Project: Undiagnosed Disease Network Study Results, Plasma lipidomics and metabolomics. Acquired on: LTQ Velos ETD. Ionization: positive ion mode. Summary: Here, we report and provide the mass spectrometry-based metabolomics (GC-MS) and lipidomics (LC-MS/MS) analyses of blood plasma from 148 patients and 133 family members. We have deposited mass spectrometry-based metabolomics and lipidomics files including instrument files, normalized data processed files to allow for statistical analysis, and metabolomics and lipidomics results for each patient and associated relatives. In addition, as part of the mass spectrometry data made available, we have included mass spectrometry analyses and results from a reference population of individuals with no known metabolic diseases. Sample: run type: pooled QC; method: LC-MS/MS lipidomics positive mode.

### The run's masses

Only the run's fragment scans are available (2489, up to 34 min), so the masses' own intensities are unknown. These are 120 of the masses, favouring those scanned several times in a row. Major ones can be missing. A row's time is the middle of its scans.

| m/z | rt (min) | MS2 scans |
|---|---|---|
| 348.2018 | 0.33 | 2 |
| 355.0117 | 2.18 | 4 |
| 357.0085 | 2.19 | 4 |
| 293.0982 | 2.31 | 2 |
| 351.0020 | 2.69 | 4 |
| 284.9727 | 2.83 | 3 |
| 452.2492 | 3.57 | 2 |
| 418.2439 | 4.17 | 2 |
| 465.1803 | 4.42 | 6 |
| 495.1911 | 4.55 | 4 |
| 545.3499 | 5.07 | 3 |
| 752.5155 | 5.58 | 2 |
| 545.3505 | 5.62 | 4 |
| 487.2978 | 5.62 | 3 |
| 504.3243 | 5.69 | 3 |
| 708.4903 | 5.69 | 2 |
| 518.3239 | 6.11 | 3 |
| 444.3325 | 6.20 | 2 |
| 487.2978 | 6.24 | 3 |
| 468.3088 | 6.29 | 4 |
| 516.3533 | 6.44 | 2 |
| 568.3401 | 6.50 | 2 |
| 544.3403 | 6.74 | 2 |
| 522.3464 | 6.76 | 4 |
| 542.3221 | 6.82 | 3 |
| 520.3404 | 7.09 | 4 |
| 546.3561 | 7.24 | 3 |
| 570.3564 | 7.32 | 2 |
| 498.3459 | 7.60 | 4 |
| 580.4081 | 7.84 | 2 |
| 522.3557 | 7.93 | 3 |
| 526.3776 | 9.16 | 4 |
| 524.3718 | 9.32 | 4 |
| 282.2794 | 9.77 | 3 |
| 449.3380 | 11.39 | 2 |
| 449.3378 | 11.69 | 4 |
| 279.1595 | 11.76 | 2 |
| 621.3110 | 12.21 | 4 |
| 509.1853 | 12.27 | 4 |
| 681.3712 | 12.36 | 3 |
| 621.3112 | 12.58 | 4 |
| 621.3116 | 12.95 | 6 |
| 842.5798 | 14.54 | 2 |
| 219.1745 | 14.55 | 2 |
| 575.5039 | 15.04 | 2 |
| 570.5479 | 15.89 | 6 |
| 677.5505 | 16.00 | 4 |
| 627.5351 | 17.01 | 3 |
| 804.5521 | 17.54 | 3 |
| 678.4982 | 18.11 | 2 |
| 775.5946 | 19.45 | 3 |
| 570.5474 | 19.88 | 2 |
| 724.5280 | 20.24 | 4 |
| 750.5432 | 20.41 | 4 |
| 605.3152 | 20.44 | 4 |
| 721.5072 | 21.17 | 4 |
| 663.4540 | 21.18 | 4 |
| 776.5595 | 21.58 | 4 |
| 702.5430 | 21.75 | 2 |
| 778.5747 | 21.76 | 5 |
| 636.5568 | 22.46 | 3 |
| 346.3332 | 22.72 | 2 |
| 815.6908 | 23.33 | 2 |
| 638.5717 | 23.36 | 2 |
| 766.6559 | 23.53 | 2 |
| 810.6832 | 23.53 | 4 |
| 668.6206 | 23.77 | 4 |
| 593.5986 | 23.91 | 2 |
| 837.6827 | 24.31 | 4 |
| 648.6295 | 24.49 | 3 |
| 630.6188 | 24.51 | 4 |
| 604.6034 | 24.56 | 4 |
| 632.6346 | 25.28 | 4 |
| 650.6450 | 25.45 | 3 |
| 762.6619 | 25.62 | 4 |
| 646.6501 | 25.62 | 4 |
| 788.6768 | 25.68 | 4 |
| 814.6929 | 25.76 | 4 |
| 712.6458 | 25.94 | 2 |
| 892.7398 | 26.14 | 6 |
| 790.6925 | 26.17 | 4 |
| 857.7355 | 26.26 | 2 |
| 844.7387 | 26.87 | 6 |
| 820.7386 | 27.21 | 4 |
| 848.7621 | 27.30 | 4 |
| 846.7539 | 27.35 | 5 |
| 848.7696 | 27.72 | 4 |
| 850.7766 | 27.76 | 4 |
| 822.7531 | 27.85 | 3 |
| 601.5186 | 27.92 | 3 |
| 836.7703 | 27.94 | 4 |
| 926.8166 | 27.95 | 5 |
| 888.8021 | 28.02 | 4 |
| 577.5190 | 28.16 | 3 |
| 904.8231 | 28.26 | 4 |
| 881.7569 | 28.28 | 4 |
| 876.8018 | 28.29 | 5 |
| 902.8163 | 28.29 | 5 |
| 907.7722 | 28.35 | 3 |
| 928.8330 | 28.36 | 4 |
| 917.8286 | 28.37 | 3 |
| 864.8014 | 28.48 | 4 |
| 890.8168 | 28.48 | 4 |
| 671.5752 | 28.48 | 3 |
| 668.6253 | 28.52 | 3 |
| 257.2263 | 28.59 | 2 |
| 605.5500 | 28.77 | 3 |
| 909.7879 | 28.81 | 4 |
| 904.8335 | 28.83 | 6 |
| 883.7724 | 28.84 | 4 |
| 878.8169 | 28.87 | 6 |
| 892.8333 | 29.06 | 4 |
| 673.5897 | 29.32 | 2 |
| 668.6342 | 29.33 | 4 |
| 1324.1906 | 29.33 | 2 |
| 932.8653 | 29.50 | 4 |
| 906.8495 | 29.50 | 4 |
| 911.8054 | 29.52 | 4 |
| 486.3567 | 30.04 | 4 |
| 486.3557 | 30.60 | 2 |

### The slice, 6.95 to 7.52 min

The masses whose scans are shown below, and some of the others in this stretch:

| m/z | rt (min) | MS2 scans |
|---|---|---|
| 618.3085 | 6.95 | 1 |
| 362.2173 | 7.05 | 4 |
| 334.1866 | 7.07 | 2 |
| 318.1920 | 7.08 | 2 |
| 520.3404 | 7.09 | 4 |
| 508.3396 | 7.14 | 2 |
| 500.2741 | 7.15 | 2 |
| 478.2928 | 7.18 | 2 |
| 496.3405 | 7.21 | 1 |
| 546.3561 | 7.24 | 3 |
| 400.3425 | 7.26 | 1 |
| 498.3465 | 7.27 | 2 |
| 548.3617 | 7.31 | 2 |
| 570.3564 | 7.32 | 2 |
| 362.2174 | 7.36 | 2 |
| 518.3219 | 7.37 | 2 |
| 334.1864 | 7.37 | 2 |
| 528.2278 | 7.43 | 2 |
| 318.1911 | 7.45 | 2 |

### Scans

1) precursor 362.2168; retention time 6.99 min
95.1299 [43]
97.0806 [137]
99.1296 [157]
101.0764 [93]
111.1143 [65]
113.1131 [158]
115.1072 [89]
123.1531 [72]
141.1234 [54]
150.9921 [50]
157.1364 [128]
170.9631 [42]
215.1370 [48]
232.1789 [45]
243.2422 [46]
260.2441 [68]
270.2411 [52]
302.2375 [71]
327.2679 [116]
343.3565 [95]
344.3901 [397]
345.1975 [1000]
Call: Composition C17H32NO7+; not identified further. This scan alone may not settle the call.

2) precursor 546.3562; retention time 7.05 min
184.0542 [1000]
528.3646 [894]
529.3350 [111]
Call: Composition C28H53NO7P+; not identified further. This scan alone may not settle the call. Some main peaks are unassigned, so the spectrum may be mixed.

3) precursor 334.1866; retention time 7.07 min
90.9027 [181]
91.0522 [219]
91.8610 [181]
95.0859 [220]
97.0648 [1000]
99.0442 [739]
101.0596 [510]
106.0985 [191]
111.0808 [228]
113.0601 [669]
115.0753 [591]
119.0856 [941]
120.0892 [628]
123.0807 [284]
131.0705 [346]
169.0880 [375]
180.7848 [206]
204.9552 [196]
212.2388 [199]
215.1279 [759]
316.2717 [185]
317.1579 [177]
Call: Composition C15H28NO7+; not identified further. This scan alone may not settle the call. Estimated probability 0.95.
Fragment ions:
  95.0859 C7H11+
  97.0648 C6H9O+
  99.0442 C5H7O2+
  101.0596 C5H9O2+
  111.0808 C7H11O+
  113.0601 C6H9O2+
  115.0753 C6H11O2+
  119.0856 C9H11+
  123.0807 C8H11O+
  131.0705 C6H11O3+
  169.0880 C12H11N+•
  215.1279 C11H19O4+ (loss of C4H9NO3)

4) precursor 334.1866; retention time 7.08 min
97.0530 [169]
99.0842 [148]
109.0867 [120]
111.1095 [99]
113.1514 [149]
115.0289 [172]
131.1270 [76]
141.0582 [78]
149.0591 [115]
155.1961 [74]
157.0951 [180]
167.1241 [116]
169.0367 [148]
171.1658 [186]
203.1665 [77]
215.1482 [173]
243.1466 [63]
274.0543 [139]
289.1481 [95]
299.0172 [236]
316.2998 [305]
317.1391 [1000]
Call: Composition C15H28NO7+; not identified further. This scan alone may not settle the call.

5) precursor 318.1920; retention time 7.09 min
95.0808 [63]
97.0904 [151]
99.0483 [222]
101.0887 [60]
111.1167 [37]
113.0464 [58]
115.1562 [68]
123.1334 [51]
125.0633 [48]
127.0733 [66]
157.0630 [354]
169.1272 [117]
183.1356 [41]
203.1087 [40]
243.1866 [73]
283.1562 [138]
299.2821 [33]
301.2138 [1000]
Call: Composition C15H28NO6+; not identified further. This scan alone may not settle the call. Some main peaks are unassigned, so the spectrum may be mixed.

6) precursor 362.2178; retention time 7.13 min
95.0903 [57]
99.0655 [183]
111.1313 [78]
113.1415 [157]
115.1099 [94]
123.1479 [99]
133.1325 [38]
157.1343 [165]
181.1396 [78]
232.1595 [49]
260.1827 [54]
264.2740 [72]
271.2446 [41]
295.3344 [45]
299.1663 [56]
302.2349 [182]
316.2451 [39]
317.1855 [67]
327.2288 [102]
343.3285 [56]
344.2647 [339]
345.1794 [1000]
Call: Composition C17H32NO7+; not identified further. This scan alone may not settle the call.

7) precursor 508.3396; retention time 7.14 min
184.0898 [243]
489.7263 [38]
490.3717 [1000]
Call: Best ion formula, uncertain: C25H51NO7P+. This scan alone may not settle the call. Some main peaks are unassigned, so the spectrum may be mixed.

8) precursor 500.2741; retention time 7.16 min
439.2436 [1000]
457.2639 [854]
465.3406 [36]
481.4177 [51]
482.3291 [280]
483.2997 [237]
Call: Composition C23H44NNaO7P+; not identified further. This scan alone may not settle the call.

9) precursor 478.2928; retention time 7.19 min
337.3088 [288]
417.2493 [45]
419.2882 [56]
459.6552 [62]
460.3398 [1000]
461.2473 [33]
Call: Composition C23H45NO7P+; not identified further. This scan alone may not settle the call. Some main peaks are unassigned, so the spectrum may be mixed.

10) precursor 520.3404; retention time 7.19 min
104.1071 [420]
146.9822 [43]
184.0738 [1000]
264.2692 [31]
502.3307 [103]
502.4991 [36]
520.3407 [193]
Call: Likely formula C26H50NO7P ([M+H]+, ion C26H51NO7P+). Estimated probability 0.96.
Fragment ions:
  104.1071 C5H14NO+
  184.0738 C5H15NO4P+
  502.3307 C26H49NO6P+ (loss of H2O)
  520.3407 C26H51NO7P+ precursor

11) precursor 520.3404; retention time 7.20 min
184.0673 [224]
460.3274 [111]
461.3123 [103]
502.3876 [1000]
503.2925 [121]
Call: Best ion formula, uncertain: C26H51NO7P+. This scan alone may not settle the call. Some main peaks are unassigned, so the spectrum may be mixed.

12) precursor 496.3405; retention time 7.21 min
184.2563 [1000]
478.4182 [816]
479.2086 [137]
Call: Best ion formula, uncertain: C24H51NO7P+. Some main peaks are unassigned, so the spectrum may be mixed.

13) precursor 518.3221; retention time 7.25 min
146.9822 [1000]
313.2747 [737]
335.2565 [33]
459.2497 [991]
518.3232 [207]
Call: A weak lead: LPC 16:0, C24H50NO7P, [M+Na]+. Estimated probability 0.64.
Fragment ions:
  146.9822 C2H5NaO4P+
  313.2747 C19H37O3+
  459.2497 C21H41NaO7P+ (loss of C3H9N)
  518.3232 C24H50NNaO7P+ precursor

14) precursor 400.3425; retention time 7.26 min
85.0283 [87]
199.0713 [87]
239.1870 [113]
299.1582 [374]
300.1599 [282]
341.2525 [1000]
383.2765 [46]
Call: Best ion formula, uncertain: C23H46NO4+.

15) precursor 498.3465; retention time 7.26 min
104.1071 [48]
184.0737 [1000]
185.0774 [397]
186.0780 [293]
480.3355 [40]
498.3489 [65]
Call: Composition C24H51NO7P+; not identified further. The selected precursor is its M+2 isotope peak. Estimated probability 0.92.

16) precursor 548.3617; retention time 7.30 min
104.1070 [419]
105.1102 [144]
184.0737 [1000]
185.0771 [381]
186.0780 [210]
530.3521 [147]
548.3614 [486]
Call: A weak lead: LPC 20:3, C28H52NO7P, [M+H]+. The selected precursor is its M+2 isotope peak. Estimated probability 0.55.

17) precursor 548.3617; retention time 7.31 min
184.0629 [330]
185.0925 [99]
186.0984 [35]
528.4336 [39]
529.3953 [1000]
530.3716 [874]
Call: Best ion formula, uncertain: C28H53NO7P+. The selected precursor is its M+2 isotope peak.

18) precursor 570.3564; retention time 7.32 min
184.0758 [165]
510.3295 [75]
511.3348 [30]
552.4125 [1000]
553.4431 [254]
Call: Best ion formula, uncertain: C30H53NO7P+. This scan alone may not settle the call. Some main peaks are unassigned, so the spectrum may be mixed.

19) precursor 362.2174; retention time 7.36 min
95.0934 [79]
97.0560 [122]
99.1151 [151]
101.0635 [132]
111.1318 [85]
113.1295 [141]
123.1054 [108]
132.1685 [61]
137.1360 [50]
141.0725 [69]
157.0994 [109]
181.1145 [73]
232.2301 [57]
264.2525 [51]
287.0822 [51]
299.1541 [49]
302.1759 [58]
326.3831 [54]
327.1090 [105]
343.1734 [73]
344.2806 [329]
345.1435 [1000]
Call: Composition C17H32NO7+; not identified further. This scan alone may not settle the call.

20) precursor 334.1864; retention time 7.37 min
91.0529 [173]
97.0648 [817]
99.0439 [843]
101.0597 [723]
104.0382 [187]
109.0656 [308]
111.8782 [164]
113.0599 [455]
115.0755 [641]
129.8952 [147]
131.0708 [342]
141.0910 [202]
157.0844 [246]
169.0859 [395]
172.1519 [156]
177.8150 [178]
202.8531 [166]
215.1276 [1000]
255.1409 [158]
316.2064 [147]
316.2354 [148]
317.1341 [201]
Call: Likely formula C15H24O7 ([M+NH4]+, ion C15H28NO7+). This scan alone may not settle the call. Estimated probability 0.75.
Fragment ions:
  97.0648 C6H9O+
  99.0439 C5H7O2+
  101.0597 C5H9O2+
  109.0656 C7H9O+
  113.0599 C6H9O2+
  115.0755 C6H11O2+
  131.0708 C6H11O3+
  141.0910 C8H13O2+ (loss of C7H15NO5)
  169.0859 C9H13O3+ (loss of C6H15NO4)
  215.1276 C11H19O4+ (loss of C4H9NO3)

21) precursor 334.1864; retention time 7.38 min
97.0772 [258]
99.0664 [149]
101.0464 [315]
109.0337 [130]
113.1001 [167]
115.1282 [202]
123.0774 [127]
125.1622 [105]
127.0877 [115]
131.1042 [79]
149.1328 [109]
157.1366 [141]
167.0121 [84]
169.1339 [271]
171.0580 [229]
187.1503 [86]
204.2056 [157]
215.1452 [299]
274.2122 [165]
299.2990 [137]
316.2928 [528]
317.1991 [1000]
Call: Composition C15H28NO7+; not identified further. This scan alone may not settle the call.

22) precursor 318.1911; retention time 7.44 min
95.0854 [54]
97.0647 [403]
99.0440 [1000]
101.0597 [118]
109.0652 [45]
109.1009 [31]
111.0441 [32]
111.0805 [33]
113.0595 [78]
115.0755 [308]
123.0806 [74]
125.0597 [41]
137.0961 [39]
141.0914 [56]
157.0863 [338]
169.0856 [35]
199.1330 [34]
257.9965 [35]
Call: Likely formula C15H24O6 ([M+NH4]+, ion C15H28NO6+). Estimated probability 0.88.
Fragment ions:
  95.0854 C7H11+
  97.0647 C6H9O+
  99.0440 C5H7O2+
  101.0597 C5H9O2+
  109.0652 C7H9O+
  113.0595 C6H9O2+
  115.0755 C6H11O2+
  123.0806 C8H11O+ (loss of C7H17NO5)
  125.0597 C7H9O2+ (loss of C8H19NO4)
  141.0914 C8H13O2+ (loss of C7H15NO4)
  157.0863 C8H13O3+ (loss of C7H15NO3)
Possible structures for C15H24O6 [M+NH4]+ (probability):
  CC=COC1C(C2COC(C)(C)O2)OC2OC(C)(C)OC21: 11%
  none of these: 89%

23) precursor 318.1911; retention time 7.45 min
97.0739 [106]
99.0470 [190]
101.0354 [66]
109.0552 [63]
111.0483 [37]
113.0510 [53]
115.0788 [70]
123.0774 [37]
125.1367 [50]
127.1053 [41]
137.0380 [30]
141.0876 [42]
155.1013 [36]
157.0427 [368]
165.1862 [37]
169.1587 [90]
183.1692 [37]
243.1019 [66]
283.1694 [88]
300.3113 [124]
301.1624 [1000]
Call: Composition C15H28NO6+; not identified further. This scan alone may not settle the call.

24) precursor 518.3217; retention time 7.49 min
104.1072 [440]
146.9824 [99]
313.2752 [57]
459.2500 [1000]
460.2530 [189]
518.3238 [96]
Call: Probably LPC 16:0, C24H50NO7P, as [M+Na]+. Estimated probability 0.72.
Fragment ions:
  104.1072 C5H14NO+
  146.9824 C2H5NaO4P+
  313.2752 C19H37O3+
  459.2500 C21H41NaO7P+ (loss of C3H9N)
  518.3238 C24H50NNaO7P+ precursor

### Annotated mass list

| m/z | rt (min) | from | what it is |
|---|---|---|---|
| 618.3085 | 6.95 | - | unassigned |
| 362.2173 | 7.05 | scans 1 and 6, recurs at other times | probably C17H32NO7+ (perhaps background, or a peak's tail) |
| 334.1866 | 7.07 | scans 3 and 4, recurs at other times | probably C15H28NO7+ (perhaps background, or a peak's tail) |
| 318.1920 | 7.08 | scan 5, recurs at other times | probably C15H28NO6+ (the spectrum may be mixed) (perhaps background, or a peak's tail) |
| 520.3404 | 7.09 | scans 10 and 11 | probably C26H50NO7P [M+H]+ |
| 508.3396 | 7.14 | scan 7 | tentatively C25H51NO7P+ (the spectrum may be mixed) |
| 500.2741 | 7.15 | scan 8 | probably C23H44NNaO7P+ |
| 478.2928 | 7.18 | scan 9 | probably C23H45NO7P+ (the spectrum may be mixed) |
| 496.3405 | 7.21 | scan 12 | tentatively C24H51NO7P+ (the spectrum may be mixed) |
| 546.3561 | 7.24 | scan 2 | probably C28H53NO7P+ (the spectrum may be mixed) |
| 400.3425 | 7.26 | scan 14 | tentatively C23H46NO4+ |
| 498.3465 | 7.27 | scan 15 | perhaps an isotope peak of C24H51NO7P+ |
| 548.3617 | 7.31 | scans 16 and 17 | perhaps an isotope peak of C28H53NO7P+ |
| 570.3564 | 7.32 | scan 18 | tentatively C30H53NO7P+ (the spectrum may be mixed) |
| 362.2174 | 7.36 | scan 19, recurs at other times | probably C17H32NO7+ (perhaps background, or a peak's tail) |
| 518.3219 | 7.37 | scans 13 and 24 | likely LPC 16:0, C24H50NO7P [M+Na]+ |
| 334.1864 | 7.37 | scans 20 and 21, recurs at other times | probably C15H24O7 [M+NH4]+ (perhaps background, or a peak's tail) |
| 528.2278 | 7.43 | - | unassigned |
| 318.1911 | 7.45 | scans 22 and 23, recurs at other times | probably C15H24O6 [M+NH4]+ (perhaps background, or a peak's tail) |